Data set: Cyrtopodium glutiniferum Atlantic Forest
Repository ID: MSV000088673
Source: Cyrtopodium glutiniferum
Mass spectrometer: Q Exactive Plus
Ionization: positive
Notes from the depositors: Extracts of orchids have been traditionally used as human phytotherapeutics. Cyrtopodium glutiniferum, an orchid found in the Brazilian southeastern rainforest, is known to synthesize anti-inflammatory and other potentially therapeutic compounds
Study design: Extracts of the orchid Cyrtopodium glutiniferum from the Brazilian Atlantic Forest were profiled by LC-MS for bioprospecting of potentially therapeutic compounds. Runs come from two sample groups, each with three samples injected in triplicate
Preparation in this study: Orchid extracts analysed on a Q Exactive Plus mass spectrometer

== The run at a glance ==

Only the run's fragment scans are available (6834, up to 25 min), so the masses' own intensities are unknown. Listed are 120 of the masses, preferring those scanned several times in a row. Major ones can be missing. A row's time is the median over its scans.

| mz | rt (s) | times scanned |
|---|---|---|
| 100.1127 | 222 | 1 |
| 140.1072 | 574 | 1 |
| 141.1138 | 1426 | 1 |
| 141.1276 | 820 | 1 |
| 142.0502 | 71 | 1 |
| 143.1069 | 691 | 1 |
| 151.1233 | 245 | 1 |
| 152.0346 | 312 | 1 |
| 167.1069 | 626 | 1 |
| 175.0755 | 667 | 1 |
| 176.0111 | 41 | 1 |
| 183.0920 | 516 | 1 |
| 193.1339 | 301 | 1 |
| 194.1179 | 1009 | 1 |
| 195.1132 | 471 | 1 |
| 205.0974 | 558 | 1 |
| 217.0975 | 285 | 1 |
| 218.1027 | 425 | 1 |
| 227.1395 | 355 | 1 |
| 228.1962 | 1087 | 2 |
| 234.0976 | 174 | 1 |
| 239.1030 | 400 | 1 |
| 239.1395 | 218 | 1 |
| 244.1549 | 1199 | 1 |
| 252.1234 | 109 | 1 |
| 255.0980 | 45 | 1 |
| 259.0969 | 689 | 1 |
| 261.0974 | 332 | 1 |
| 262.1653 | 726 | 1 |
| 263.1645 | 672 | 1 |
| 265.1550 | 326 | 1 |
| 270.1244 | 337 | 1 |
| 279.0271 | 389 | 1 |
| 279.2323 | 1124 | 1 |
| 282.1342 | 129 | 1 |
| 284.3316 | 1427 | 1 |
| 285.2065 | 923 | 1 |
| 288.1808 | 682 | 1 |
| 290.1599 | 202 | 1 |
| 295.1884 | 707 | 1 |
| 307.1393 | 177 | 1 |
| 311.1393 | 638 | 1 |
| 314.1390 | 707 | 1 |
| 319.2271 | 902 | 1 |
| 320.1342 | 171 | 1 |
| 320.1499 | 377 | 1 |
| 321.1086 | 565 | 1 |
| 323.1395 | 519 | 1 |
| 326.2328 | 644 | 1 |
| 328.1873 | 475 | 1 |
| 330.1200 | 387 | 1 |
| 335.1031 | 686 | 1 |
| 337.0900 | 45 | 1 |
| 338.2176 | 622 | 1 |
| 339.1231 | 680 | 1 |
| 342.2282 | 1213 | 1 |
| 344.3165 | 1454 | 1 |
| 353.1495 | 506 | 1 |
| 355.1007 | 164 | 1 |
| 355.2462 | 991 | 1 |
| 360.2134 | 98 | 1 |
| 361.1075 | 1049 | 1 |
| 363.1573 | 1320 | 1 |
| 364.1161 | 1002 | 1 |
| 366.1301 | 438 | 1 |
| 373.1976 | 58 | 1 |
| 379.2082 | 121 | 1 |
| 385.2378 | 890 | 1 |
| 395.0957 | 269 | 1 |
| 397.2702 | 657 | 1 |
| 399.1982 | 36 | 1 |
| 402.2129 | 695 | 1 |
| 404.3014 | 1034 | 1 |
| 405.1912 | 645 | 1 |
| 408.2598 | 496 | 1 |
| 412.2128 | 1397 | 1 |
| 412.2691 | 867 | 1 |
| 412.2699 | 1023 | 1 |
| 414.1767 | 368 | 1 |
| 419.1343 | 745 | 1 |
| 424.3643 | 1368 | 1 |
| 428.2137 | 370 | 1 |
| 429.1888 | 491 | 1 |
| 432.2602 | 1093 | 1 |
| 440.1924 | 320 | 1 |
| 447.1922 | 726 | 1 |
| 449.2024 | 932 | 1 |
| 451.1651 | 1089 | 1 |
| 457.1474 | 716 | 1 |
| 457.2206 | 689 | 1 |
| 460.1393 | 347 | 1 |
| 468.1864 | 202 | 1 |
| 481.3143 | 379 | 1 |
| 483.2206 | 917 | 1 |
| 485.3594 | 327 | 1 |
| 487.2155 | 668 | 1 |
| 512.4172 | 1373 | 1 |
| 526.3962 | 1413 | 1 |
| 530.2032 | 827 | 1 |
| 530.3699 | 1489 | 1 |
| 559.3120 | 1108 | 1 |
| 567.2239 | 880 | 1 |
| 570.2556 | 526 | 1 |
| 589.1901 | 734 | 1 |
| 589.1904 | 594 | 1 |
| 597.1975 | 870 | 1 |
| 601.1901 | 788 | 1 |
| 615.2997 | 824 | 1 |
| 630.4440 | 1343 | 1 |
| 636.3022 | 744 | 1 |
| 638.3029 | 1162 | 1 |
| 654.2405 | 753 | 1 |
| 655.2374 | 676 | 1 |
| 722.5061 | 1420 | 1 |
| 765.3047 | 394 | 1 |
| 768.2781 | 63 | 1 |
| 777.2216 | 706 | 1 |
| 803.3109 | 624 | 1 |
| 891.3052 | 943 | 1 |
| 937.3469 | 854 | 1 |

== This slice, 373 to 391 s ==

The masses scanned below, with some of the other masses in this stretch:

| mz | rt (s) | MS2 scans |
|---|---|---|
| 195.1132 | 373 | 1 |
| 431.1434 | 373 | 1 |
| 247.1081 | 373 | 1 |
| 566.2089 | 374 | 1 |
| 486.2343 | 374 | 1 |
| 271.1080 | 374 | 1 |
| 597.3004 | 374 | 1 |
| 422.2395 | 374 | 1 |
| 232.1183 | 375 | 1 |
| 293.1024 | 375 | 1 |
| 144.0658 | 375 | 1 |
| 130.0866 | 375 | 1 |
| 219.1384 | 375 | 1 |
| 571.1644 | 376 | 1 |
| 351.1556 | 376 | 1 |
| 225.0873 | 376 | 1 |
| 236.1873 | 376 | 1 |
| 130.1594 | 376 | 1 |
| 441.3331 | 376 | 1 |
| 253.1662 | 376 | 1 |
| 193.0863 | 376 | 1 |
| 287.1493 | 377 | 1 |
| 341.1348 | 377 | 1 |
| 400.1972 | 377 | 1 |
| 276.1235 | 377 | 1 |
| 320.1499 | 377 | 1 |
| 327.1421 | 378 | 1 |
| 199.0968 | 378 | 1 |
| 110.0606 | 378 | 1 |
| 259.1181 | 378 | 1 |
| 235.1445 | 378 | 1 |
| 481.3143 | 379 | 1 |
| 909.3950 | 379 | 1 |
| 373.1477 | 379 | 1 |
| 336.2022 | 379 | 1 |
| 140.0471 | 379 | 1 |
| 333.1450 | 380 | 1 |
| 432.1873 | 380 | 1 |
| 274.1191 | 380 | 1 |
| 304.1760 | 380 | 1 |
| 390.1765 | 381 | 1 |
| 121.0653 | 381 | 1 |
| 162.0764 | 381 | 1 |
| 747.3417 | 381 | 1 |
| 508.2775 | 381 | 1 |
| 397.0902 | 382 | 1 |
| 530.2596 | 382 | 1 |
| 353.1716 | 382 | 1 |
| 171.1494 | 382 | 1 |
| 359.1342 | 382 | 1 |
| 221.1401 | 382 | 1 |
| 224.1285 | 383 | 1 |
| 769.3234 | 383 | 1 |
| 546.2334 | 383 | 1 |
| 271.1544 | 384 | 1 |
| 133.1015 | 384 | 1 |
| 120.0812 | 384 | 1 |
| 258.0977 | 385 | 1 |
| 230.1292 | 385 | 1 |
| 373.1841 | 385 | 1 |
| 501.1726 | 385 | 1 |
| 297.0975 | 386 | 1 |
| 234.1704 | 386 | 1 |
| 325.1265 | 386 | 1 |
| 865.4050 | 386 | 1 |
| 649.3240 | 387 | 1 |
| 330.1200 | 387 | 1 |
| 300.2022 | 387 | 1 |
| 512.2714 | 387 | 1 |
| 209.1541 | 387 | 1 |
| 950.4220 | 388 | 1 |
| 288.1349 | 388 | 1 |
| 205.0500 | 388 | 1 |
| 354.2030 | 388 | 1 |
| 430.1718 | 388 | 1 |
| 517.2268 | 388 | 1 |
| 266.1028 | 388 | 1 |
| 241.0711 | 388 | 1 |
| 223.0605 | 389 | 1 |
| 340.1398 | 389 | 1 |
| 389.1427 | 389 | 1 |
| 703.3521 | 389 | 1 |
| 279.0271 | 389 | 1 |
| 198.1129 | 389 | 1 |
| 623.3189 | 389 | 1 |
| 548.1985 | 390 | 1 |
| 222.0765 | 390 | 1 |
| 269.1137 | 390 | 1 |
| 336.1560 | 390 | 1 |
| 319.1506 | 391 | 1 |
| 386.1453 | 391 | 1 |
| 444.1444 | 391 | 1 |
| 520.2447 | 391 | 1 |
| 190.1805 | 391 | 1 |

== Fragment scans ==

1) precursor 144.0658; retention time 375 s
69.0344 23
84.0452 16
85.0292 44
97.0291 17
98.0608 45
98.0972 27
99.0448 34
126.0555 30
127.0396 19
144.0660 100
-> The ion is C6H10NO3+.
Peak formulas, by exact mass: 144.0660: precursor; 127.0396: C6H7O3+ (loss of NH3); 126.0555: C6H8NO2+ (loss of H2O); 99.0448: C5H7O2+ (loss of CH3NO); 98.0608: C5H8NO+ (loss of CH2O2); 97.0291: C5H5O2+ (loss of CH5NO); 85.0292: C4H5O2+ (loss of C2H5NO); 84.0452: C4H6NO+ (loss of C2H4O2); 69.0344: C4H5O+ (loss of C2H5NO2)

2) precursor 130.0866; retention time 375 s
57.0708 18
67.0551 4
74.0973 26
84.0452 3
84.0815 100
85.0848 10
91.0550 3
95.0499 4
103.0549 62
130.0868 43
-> Likely formula C6H11NO2 ([M+H]+, ion C6H12NO2+).
Peak formulas, by exact mass: 130.0868: precursor; 95.0499: C6H7O+ (loss of H2O + NH3); 84.0815: C5H10N+ (loss of CH2O2); 74.0973: C4H12N+ (loss of C2O2); 67.0551: C5H7+ (loss of CH5NO2); 57.0708: C4H9+ (loss of C2H3NO2)

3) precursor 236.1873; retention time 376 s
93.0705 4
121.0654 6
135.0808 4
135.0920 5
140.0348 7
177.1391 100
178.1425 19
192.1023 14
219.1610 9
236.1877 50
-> Likely formula C12H21N5 ([M+H]+, ion C12H22N5+).
Peak formulas, by exact mass: 236.1877: precursor; 219.1610: C12H19N4+ (loss of NH3); 177.1391: C11H17N2+ (loss of CH5N3); 135.0920: C8H11N2+

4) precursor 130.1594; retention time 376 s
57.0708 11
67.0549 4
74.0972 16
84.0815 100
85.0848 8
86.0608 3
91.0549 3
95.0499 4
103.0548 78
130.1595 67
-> Best ion formula, uncertain: C8H20N+. Much of the strong signal is not assigned to this ion.

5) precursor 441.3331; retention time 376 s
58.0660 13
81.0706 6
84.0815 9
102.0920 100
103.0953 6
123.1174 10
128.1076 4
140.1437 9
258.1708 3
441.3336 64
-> The ion is C24H45N2O5+.
Peak formulas, by exact mass: 441.3336: precursor; 140.1437: C9H18N+; 128.1076: C7H14NO+; 123.1174: C9H15+; 102.0920: C5H12NO+; 84.0815: C5H10N+; 81.0706: C6H9+; 58.0660: C3H8N+

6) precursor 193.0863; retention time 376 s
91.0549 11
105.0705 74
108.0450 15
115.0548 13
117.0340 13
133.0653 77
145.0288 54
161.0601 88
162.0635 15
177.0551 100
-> The ion is C11H13O3+.
Peak formulas, by exact mass: 177.0551: C10H9O3+ (loss of CH4); 161.0601: C10H9O2+ (loss of CH4O); 145.0288: C9H5O2+; 133.0653: C9H9O+ (loss of C2H4O2); 117.0340: C8H5O+ (loss of C3H8O2); 115.0548: C9H7+ (loss of C2H6O3); 105.0705: C8H9+ (loss of C3H4O3); 91.0549: C7H7+

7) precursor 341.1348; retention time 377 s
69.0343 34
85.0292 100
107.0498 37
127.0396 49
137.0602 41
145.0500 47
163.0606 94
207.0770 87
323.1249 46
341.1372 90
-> The ion is C15H21N2O7+.
Peak formulas, by exact mass: 341.1372: precursor; 323.1249: C15H19N2O6+ (loss of H2O); 207.0770: C10H11N2O3+; 163.0606: C6H11O5+; 145.0500: C6H9O4+; 137.0602: C8H9O2+; 127.0396: C6H7O3+; 107.0498: C7H7O+; 85.0292: C4H5O2+; 69.0343: C4H5O+

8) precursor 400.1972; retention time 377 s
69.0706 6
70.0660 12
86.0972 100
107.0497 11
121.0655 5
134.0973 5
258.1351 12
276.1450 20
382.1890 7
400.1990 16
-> The ion is C19H30NO8+.
Peak formulas, by exact mass: 400.1990: precursor; 382.1890: C19H28NO7+ (loss of H2O); 276.1450: C12H22NO6+; 258.1351: C12H20NO5+; 134.0973: C9H12N+; 121.0655: C8H9O+; 107.0497: C7H7O+; 86.0972: C5H12N+; 70.0660: C4H8N+; 69.0706: C5H9+

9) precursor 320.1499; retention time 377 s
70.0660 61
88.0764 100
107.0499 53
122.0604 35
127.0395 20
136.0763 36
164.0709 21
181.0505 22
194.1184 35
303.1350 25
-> The ion is C17H22NO5+.
Peak formulas, by exact mass: 194.1184: C11H16NO2+; 181.0505: C9H9O4+; 164.0709: C9H10NO2+; 136.0763: C8H10NO+; 127.0395: C6H7O3+; 122.0604: C7H8NO+; 107.0499: C7H7O+; 88.0764: C4H10NO+; 70.0660: C4H8N+

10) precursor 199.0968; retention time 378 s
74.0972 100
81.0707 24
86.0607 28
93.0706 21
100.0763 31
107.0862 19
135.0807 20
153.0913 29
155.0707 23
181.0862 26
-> Likely formula C10H14O4 ([M+H]+, ion C10H15O4+).

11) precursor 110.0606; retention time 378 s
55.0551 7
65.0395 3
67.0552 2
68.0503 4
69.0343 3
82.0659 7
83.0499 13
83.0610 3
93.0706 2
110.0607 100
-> The ion is C6H8NO+.
Peak formulas, by exact mass: 110.0607: precursor; 83.0499: C5H7O+ (loss of HCN); 82.0659: C5H8N+ (loss of CO); 69.0343: C4H5O+ (loss of C2H3N); 68.0503: C4H6N+ (loss of C2H2O); 67.0552: C5H7+ (loss of HNCO); 65.0395: C5H5+ (loss of CH3NO); 55.0551: C4H7+ (loss of C2HNO)

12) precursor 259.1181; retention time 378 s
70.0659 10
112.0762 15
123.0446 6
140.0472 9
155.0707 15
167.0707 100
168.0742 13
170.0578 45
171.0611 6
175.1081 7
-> Likely formula C12H18O6 ([M+H]+, ion C12H19O6+).
Peak formulas, by exact mass: 170.0578: C8H10O4+•; 167.0707: C9H11O3+ (loss of C3H8O3); 155.0707: C8H11O3+; 123.0446: C7H7O2+

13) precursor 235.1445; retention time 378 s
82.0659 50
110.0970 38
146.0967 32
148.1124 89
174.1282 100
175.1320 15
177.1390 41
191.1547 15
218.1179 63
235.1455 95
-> Likely formula C13H18N2O2 ([M+H]+, ion C13H19N2O2+).
Peak formulas, by exact mass: 235.1455: precursor; 218.1179: C13H16NO2+ (loss of NH3); 191.1547: C12H19N2+ (loss of CO2); 177.1390: C11H17N2+ (loss of C2H2O2); 174.1282: C12H16N+ (loss of CH3NO2); 148.1124: C10H14N+ (loss of C3H5NO2); 146.0967: C10H12N+ (loss of C3H7NO2); 110.0970: C7H12N+; 82.0659: C5H8N+

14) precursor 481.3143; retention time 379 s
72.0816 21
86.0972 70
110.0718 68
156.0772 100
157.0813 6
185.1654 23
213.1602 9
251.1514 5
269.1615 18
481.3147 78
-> Likely formula C23H40N6O5 ([M+H]+, ion C23H41N6O5+).
Peak formulas, by exact mass: 481.3147: precursor; 269.1615: C12H21N4O3+; 251.1514: C12H19N4O2+; 213.1602: C11H21N2O2+; 185.1654: C10H21N2O+; 156.0772: C6H10N3O2+; 110.0718: C5H8N3+; 86.0972: C5H12N+; 72.0816: C4H10N+

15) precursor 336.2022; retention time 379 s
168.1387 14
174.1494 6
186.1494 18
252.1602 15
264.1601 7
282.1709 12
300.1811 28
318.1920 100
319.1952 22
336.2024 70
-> Likely formula C15H29NO7 ([M+H]+, ion C15H30NO7+).
Peak formulas, by exact mass: 336.2024: precursor; 318.1920: C15H28NO6+ (loss of H2O); 300.1811: C15H26NO5+ (loss of 2 H2O); 282.1709: C15H24NO4+ (loss of 3 H2O); 264.1601: C15H22NO3+; 252.1602: C14H22NO3+; 186.1494: C10H20NO2+; 174.1494: C9H20NO2+; 168.1387: C10H18NO+

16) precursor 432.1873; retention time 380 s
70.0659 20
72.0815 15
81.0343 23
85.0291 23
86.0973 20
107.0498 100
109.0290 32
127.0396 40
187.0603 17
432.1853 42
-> The ion is C19H30NO10+.
Peak formulas, by exact mass: 432.1853: precursor; 187.0603: C8H11O5+; 127.0396: C6H7O3+; 109.0290: C6H5O2+; 107.0498: C7H7O+; 85.0291: C4H5O2+; 81.0343: C5H5O+

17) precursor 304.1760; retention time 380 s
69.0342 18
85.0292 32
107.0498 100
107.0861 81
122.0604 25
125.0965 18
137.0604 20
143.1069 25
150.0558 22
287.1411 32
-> The ion is C14H26NO6+.
Peak formulas, by exact mass: 150.0558: C8H8NO2+; 143.1069: C8H15O2+; 137.0604: C8H9O2+; 125.0965: C8H13O+; 107.0861: C8H11+; 107.0498: C7H7O+; 85.0292: C4H5O2+; 69.0342: C4H5O+

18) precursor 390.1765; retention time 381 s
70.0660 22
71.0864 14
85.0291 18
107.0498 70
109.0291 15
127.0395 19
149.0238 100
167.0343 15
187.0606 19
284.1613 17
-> The ion is C17H28NO9+.
Peak formulas, by exact mass: 187.0606: C8H11O5+; 167.0343: C8H7O4+; 149.0238: C8H5O3+; 127.0395: C6H7O3+; 109.0291: C6H5O2+; 107.0498: C7H7O+; 85.0291: C4H5O2+; 71.0864: C5H11+

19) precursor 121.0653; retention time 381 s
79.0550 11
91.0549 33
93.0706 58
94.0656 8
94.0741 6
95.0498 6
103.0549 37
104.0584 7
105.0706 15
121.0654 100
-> The ion is C8H9O+. Possibly formed in the source.
Peak formulas, by exact mass: 121.0654: precursor; 103.0549: C8H7+ (loss of H2O); 95.0498: C6H7O+ (loss of C2H2); 93.0706: C7H9+ (loss of CO); 91.0549: C7H7+ (loss of CH2O); 79.0550: C6H7+ (loss of C2H2O)

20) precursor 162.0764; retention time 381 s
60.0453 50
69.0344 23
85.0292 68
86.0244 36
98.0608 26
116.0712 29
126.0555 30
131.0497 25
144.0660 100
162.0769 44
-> The ion is C6H12NO4+.
Chance of each structure: 0.11 2-amino-3,4,5,6-tetrahydroxyhexanal, NC(C=O)C(O)C(O)C(O)CO as [M+H-H2O]+; 0.05 Glucosamine, NC1C(O)OC(CO)C(O)C1O as [M+H-H2O]+; 0.03 3-amino-2,3-dideoxy-scyllo-inosose, NC1CC(=O)C(O)C(O)C1O as [M+H]+; 0.81 not listed
Peak formulas, by exact mass: 162.0769: precursor; 144.0660: C6H10NO3+ (loss of H2O); 126.0555: C6H8NO2+ (loss of 2 H2O); 116.0712: C5H10NO2+ (loss of CH2O2); 98.0608: C5H8NO+ (loss of CH2O2 + H2O); 86.0244: C3H4NO2+ (loss of C3H8O2); 85.0292: C4H5O2+ (loss of C2H7NO2); 69.0344: C4H5O+ (loss of C2H7NO3); 60.0453: C2H6NO+

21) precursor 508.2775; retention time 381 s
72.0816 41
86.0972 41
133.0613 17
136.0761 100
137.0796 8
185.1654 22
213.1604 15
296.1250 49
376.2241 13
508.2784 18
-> Likely formula C24H37N5O7 ([M+H]+, ion C24H38N5O7+).
Peak formulas, by exact mass: 508.2784: precursor; 376.2241: C20H30N3O4+; 296.1250: C13H18N3O5+; 213.1604: C11H21N2O2+; 185.1654: C10H21N2O+; 136.0761: C8H10NO+; 133.0613: C4H9N2O3+; 86.0972: C5H12N+; 72.0816: C4H10N+

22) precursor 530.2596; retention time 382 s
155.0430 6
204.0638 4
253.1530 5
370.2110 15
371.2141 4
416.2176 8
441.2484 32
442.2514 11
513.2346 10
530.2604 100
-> Appears at about the same time as scan 21, and together they fit one molecule, C24H37N5O7, as [M+H]+ there and [M+Na]+ here. So this ion is probably C24H37N5NaO7+.
Peak formulas, by exact mass: 530.2604: precursor; 513.2346: C24H34N4NaO7+ (loss of NH3); 441.2484: C22H34N4NaO4+ (loss of C2H3NO3); 416.2176: C20H31N3NaO5+; 253.1530: C11H22N2NaO3+; 204.0638: C9H11NNaO3+; 155.0430: C4H8N2NaO3+

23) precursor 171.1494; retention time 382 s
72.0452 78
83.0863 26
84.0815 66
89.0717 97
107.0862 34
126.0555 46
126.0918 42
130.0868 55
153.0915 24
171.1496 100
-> Likely formula C9H18N2O ([M+H]+, ion C9H19N2O+).
Peak formulas, by exact mass: 171.1496: precursor; 126.0918: C7H12NO+ (loss of C2H7N); 107.0862: C8H11+; 89.0717: C3H9N2O+ (loss of C6H10); 84.0815: C5H10N+ (loss of C4H9NO); 83.0863: C6H11+ (loss of C3H8N2O); 72.0452: C3H6NO+ (loss of C6H13N)

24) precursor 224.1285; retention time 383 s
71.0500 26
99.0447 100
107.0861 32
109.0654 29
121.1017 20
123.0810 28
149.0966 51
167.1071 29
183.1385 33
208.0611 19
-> The ion is C12H18NO3+.
Peak formulas, by exact mass: 167.1071: C10H15O2+ (loss of C2H3NO); 149.0966: C10H13O+ (loss of C2H5NO2); 123.0810: C8H11O+; 121.1017: C9H13+; 109.0654: C7H9O+; 107.0861: C8H11+; 99.0447: C5H7O2+; 71.0500: C4H7O+

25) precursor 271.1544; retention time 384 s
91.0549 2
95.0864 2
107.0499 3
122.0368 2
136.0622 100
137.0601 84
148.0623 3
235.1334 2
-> The ion is C14H23O5+. A better scan would help confirm this. Much of the strong signal is not assigned to this ion.

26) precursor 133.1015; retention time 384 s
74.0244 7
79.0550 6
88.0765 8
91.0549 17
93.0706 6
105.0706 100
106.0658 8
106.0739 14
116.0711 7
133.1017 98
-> The ion is C10H13+. Likely class: Benzene and substituted derivatives.
Peak formulas, by exact mass: 133.1017: precursor; 105.0706: C8H9+ (loss of C2H4); 93.0706: C7H9+ (loss of C3H4); 91.0549: C7H7+ (loss of C3H6); 79.0550: C6H7+ (loss of C4H6)

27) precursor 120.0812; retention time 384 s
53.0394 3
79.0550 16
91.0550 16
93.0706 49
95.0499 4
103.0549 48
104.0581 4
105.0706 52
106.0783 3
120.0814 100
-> The ion is C8H10N+.
Peak formulas, by exact mass: 120.0814: precursor; 103.0549: C8H7+ (loss of NH3); 93.0706: C7H9+ (loss of HCN); 91.0550: C7H7+ (loss of CH3N); 79.0550: C6H7+ (loss of C2H3N); 53.0394: C4H5+ (loss of C4H5N)

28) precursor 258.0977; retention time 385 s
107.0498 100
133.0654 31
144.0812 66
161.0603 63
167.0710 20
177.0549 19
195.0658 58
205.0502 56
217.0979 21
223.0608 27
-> The ion is C11H16NO6+.
Peak formulas, by exact mass: 223.0608: C11H11O5+ (loss of H2O + NH3); 205.0502: C11H9O4+ (loss of 2 H2O + NH3); 195.0658: C10H11O4+ (loss of CH5NO2); 177.0549: C10H9O3+; 167.0710: C9H11O3+ (loss of C2H5NO3); 161.0603: C10H9O2+; 133.0654: C9H9O+; 107.0498: C7H7O+

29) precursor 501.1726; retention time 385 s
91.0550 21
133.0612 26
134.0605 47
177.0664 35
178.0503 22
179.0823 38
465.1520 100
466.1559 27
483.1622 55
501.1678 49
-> Formula C21H28N2O12 ([M+H]+), rings plus double bonds: 9. No structure assigned.
Peak formulas, by exact mass: 483.1622: C21H27N2O11+ (loss of H2O); 465.1520: C21H25N2O10+ (loss of 2 H2O); 179.0823: C9H11N2O2+; 178.0503: C9H8NO3+; 177.0664: C9H9N2O2+; 134.0605: C8H8NO+; 133.0612: C4H9N2O3+; 91.0550: C7H7+

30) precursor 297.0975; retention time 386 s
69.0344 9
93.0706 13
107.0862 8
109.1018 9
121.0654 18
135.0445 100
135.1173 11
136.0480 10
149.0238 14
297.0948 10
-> The ion is C14H17O7+.
Peak formulas, by exact mass: 297.0948: precursor; 149.0238: C8H5O3+; 135.1173: C10H15+; 135.0445: C8H7O2+; 121.0654: C8H9O+; 109.1018: C8H13+; 107.0862: C8H11+; 93.0706: C7H9+; 69.0344: C4H5O+

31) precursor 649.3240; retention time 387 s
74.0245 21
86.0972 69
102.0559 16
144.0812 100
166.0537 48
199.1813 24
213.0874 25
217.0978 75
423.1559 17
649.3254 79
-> By mass alone: 144.0812 C10H10N+, 102.0559 C4H8NO2+, 86.0972 C5H12N+, 74.0245 C2H4NO2+. Often a marker: 86.0972 (leucine or isoleucine immonium); isomers are possible.

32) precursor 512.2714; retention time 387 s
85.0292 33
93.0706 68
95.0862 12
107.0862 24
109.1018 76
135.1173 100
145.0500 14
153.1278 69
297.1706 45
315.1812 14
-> Likely formula C22H38O12 ([M+NH4]+, ion C22H42NO12+).
Peak formulas, by exact mass: 315.1812: C16H27O6+; 153.1278: C10H17O+; 145.0500: C6H9O4+; 135.1173: C10H15+; 109.1018: C8H13+; 107.0862: C8H11+; 95.0862: C7H11+; 93.0706: C7H9+; 85.0292: C4H5O2+

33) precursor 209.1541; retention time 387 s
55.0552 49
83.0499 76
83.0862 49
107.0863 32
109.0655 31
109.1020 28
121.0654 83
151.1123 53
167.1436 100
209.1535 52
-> The ion is C13H21O2+.
Peak formulas, by exact mass: 209.1535: precursor; 167.1436: C11H19O+ (loss of C2H2O); 151.1123: C10H15O+ (loss of C3H6O); 121.0654: C8H9O+ (loss of C5H12O); 109.1020: C8H13+; 109.0655: C7H9O+; 107.0863: C8H11+; 83.0862: C6H11+; 83.0499: C5H7O+; 55.0552: C4H7+

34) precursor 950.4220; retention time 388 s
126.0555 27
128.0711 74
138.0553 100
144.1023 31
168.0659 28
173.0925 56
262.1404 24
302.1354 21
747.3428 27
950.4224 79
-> Likely formula C39H63N7O20 ([M+H]+, ion C39H64N7O20+). Likely class: Carboxylic acids and derivatives.
Chance of each structure for C39H63N7O20 [M+H]+: 0.54 Cymbidine A, CC(=O)NC1C(OC2C3COC(O3)C(NC(C)=O)C2OC(C)C(=O)NC(C(=O)NC(CCC(=O)NC(CCCC(N)C(=O)O)C(=O)NC(C)C(=O)O)C(=O)O)C(C)C)OC(CO)C(O)C1O; 0.46 not listed
Peak formulas, by exact mass: 950.4224: precursor; 302.1354: C12H20N3O6+; 262.1404: C10H20N3O5+; 173.0925: C7H13N2O3+; 168.0659: C8H10NO3+; 144.1023: C7H14NO2+; 138.0553: C7H8NO2+; 128.0711: C6H10NO2+; 126.0555: C6H8NO2+

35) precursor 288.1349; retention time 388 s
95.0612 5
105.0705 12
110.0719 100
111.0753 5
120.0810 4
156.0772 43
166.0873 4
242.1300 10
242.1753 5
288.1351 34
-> The ion is C15H18N3O3+.
Peak formulas, by exact mass: 288.1351: precursor; 242.1300: C14H16N3O+ (loss of CH2O2); 156.0772: C6H10N3O2+; 120.0810: C8H10N+; 110.0719: C5H8N3+; 105.0705: C8H9+; 95.0612: C5H7N2+

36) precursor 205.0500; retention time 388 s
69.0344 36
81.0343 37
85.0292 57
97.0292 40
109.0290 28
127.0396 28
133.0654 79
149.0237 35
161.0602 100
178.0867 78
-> The ion is C11H9O4+.
Peak formulas, by exact mass: 161.0602: C10H9O2+ (loss of CO2); 149.0237: C8H5O3+ (loss of C3H4O); 133.0654: C9H9O+ (loss of C2O3); 109.0290: C6H5O2+ (loss of C5H4O2); 97.0292: C5H5O2+; 85.0292: C4H5O2+; 81.0343: C5H5O+; 69.0344: C4H5O+

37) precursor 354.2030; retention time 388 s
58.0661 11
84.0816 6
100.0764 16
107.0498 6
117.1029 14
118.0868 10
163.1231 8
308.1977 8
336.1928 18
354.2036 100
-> Ion C17H28N3O5+; neutral C17H27N3O5, RDBE 6; structure open.
Peak formulas, by exact mass: 354.2036: precursor; 336.1928: C17H26N3O4+ (loss of H2O); 308.1977: C16H26N3O3+ (loss of CH2O2); 163.1231: C10H15N2+; 118.0868: C5H12NO2+; 117.1029: C5H13N2O+; 107.0498: C7H7O+; 100.0764: C5H10NO+; 84.0816: C5H10N+; 58.0661: C3H8N+

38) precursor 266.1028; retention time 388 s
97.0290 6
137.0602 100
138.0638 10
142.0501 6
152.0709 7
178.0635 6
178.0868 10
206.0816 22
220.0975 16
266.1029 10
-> The ion is C13H16NO5+.
Peak formulas, by exact mass: 266.1029: precursor; 220.0975: C12H14NO3+ (loss of CH2O2); 206.0816: C11H12NO3+ (loss of C2H4O2); 178.0868: C10H12NO2+ (loss of C3H4O3); 152.0709: C8H10NO2+; 142.0501: C6H8NO3+; 137.0602: C8H9O2+; 97.0290: C5H5O2+

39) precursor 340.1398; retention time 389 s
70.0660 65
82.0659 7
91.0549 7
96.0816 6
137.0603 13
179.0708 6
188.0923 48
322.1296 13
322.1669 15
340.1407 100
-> The ion is C16H22NO7+.
Peak formulas, by exact mass: 340.1407: precursor; 322.1296: C16H20NO6+ (loss of H2O); 188.0923: C8H14NO4+; 179.0708: C10H11O3+; 137.0603: C8H9O2+; 96.0816: C6H10N+; 91.0549: C7H7+; 82.0659: C5H8N+; 70.0660: C4H8N+

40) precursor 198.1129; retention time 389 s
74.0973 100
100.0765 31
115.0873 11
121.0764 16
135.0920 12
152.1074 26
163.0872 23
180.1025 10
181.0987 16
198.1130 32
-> The ion is C10H16NO3+.
Peak formulas, by exact mass: 198.1130: precursor; 180.1025: C10H14NO2+ (loss of H2O); 152.1074: C9H14NO+ (loss of CH2O2); 100.0765: C5H10NO+ (loss of C5H6O2); 74.0973: C4H12N+

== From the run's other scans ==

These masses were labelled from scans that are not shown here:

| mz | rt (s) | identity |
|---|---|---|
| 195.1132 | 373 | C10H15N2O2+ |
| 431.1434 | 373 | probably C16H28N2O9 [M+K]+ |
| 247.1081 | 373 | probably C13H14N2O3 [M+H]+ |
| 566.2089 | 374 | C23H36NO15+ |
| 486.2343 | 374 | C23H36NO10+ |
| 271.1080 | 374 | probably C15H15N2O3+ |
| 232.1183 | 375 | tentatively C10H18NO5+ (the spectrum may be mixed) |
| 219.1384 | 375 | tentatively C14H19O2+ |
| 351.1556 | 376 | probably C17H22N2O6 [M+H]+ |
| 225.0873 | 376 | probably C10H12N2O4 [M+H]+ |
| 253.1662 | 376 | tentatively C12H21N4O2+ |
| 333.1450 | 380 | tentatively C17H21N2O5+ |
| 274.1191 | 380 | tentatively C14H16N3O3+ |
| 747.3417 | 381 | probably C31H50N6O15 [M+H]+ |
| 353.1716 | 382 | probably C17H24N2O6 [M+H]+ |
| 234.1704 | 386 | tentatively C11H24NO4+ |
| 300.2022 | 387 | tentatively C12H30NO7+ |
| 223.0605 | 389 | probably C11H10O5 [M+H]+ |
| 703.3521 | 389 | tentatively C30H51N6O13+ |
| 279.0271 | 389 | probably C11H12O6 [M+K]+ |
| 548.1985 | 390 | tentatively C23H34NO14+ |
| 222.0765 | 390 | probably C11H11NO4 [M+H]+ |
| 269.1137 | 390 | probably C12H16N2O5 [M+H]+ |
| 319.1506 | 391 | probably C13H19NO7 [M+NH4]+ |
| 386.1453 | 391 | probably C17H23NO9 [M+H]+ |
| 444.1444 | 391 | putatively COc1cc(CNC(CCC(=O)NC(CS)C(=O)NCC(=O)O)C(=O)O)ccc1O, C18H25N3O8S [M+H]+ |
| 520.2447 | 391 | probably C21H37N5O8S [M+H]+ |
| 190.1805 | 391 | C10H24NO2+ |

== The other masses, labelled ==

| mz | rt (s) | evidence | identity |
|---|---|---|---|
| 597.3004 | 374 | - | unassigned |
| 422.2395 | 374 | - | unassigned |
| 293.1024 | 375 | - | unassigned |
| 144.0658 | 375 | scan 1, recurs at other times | C6H10NO3+ (perhaps background, or a peak's tail) |
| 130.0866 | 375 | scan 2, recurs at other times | probably C6H11NO2 [M+H]+ (perhaps background, or a peak's tail) |
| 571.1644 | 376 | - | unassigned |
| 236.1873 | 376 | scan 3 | probably C12H21N5 [M+H]+ |
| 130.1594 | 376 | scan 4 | tentatively C8H20N+ (the spectrum may be mixed) |
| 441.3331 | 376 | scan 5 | C24H45N2O5+ |
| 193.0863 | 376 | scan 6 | C11H13O3+ |
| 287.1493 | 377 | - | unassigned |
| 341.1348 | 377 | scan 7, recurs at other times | C15H21N2O7+ (perhaps background, or a peak's tail) |
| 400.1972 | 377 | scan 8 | C19H30NO8+ |
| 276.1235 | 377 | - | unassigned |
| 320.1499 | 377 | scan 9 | C17H22NO5+ |
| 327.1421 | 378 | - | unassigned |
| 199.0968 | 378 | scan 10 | probably C10H14O4 [M+H]+ |
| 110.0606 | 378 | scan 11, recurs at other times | C6H8NO+ (perhaps background, or a peak's tail) |
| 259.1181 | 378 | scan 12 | probably C12H18O6 [M+H]+ |
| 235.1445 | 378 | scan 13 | probably C13H18N2O2 [M+H]+ |
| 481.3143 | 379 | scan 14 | probably C23H40N6O5 [M+H]+ |
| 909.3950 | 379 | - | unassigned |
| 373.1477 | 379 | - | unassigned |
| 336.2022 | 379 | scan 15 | probably C15H29NO7 [M+H]+ |
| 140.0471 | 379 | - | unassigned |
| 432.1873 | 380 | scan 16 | C19H30NO10+ |
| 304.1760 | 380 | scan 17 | C14H26NO6+ |
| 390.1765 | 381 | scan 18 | C17H28NO9+ |
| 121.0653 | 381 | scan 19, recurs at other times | C8H9O+ (perhaps background, or a peak's tail) |
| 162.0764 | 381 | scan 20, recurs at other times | C6H12NO4+ (perhaps background, or a peak's tail) |
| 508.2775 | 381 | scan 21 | probably C24H37N5O7 [M+H]+ |
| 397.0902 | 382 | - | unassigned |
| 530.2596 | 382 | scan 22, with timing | probably [M+Na]+ of the molecule that gives 508.2775 (C24H37N5O7) |
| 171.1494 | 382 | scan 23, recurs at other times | probably C9H18N2O [M+H]+ (perhaps background, or a peak's tail) |
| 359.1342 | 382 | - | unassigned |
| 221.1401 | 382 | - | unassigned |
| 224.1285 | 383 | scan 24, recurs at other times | C12H18NO3+ (perhaps background, or a peak's tail) |
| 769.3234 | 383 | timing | probably [M+Na]+ of the molecule that gives 747.3417 (C31H50N6O15) |
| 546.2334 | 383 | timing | probably [M+K]+ of the molecule that gives 508.2775 (C24H37N5O7) |
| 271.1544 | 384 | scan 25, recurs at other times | probably C14H23O5+ (the spectrum may be mixed) (perhaps background, or a peak's tail) |
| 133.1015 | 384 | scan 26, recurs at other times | C10H13+ (perhaps background, or a peak's tail) |
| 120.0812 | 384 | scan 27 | C8H10N+ |
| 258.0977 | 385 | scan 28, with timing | probably [M+NH4]+ of the molecule that gives 279.0271 (C11H12O6) |
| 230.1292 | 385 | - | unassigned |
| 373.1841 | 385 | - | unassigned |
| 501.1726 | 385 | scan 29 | probably C21H28N2O12 [M+H]+ |
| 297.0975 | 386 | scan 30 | C14H17O7+ |
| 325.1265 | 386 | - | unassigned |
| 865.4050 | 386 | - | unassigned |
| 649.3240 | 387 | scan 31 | unassigned |
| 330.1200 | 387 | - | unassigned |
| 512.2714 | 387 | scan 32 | probably C22H38O12 [M+NH4]+ |
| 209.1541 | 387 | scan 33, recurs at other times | C13H21O2+ (perhaps background, or a peak's tail) |
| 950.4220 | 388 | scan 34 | probably C39H63N7O20 [M+H]+ |
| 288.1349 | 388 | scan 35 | C15H18N3O3+ |
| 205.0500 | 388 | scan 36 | C11H9O4+ |
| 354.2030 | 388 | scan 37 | C17H28N3O5+ |
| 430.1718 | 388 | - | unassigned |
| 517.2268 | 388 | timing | probably [M+Na]+ of the molecule that gives 512.2714 (C22H38O12) |
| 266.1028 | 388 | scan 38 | C13H16NO5+ |
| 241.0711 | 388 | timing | probably [M+H]+ of the molecule that gives 279.0271 (C11H12O6) |
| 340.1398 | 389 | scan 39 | C16H22NO7+ |
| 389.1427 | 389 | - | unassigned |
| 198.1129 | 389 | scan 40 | C10H16NO3+ |
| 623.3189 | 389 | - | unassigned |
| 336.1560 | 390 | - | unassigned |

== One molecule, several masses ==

- At 381 s, 2 masses probably come from one molecule, C31H50N6O15: 747.3417 [M+H]+ and 769.3234 [M+Na]+.
- At 381 s, 3 masses probably come from one molecule, C24H37N5O7: 508.2775 [M+H]+, 530.2596 [M+Na]+ and 546.2334 [M+K]+.
- At 387 s, 2 masses probably come from one molecule, C22H38O12: 512.2714 [M+NH4]+ and 517.2268 [M+Na]+.
- At 389 s, 3 masses probably come from one molecule, C11H12O6: 279.0271 [M+K]+, 241.0711 [M+H]+ and 258.0977 [M+NH4]+.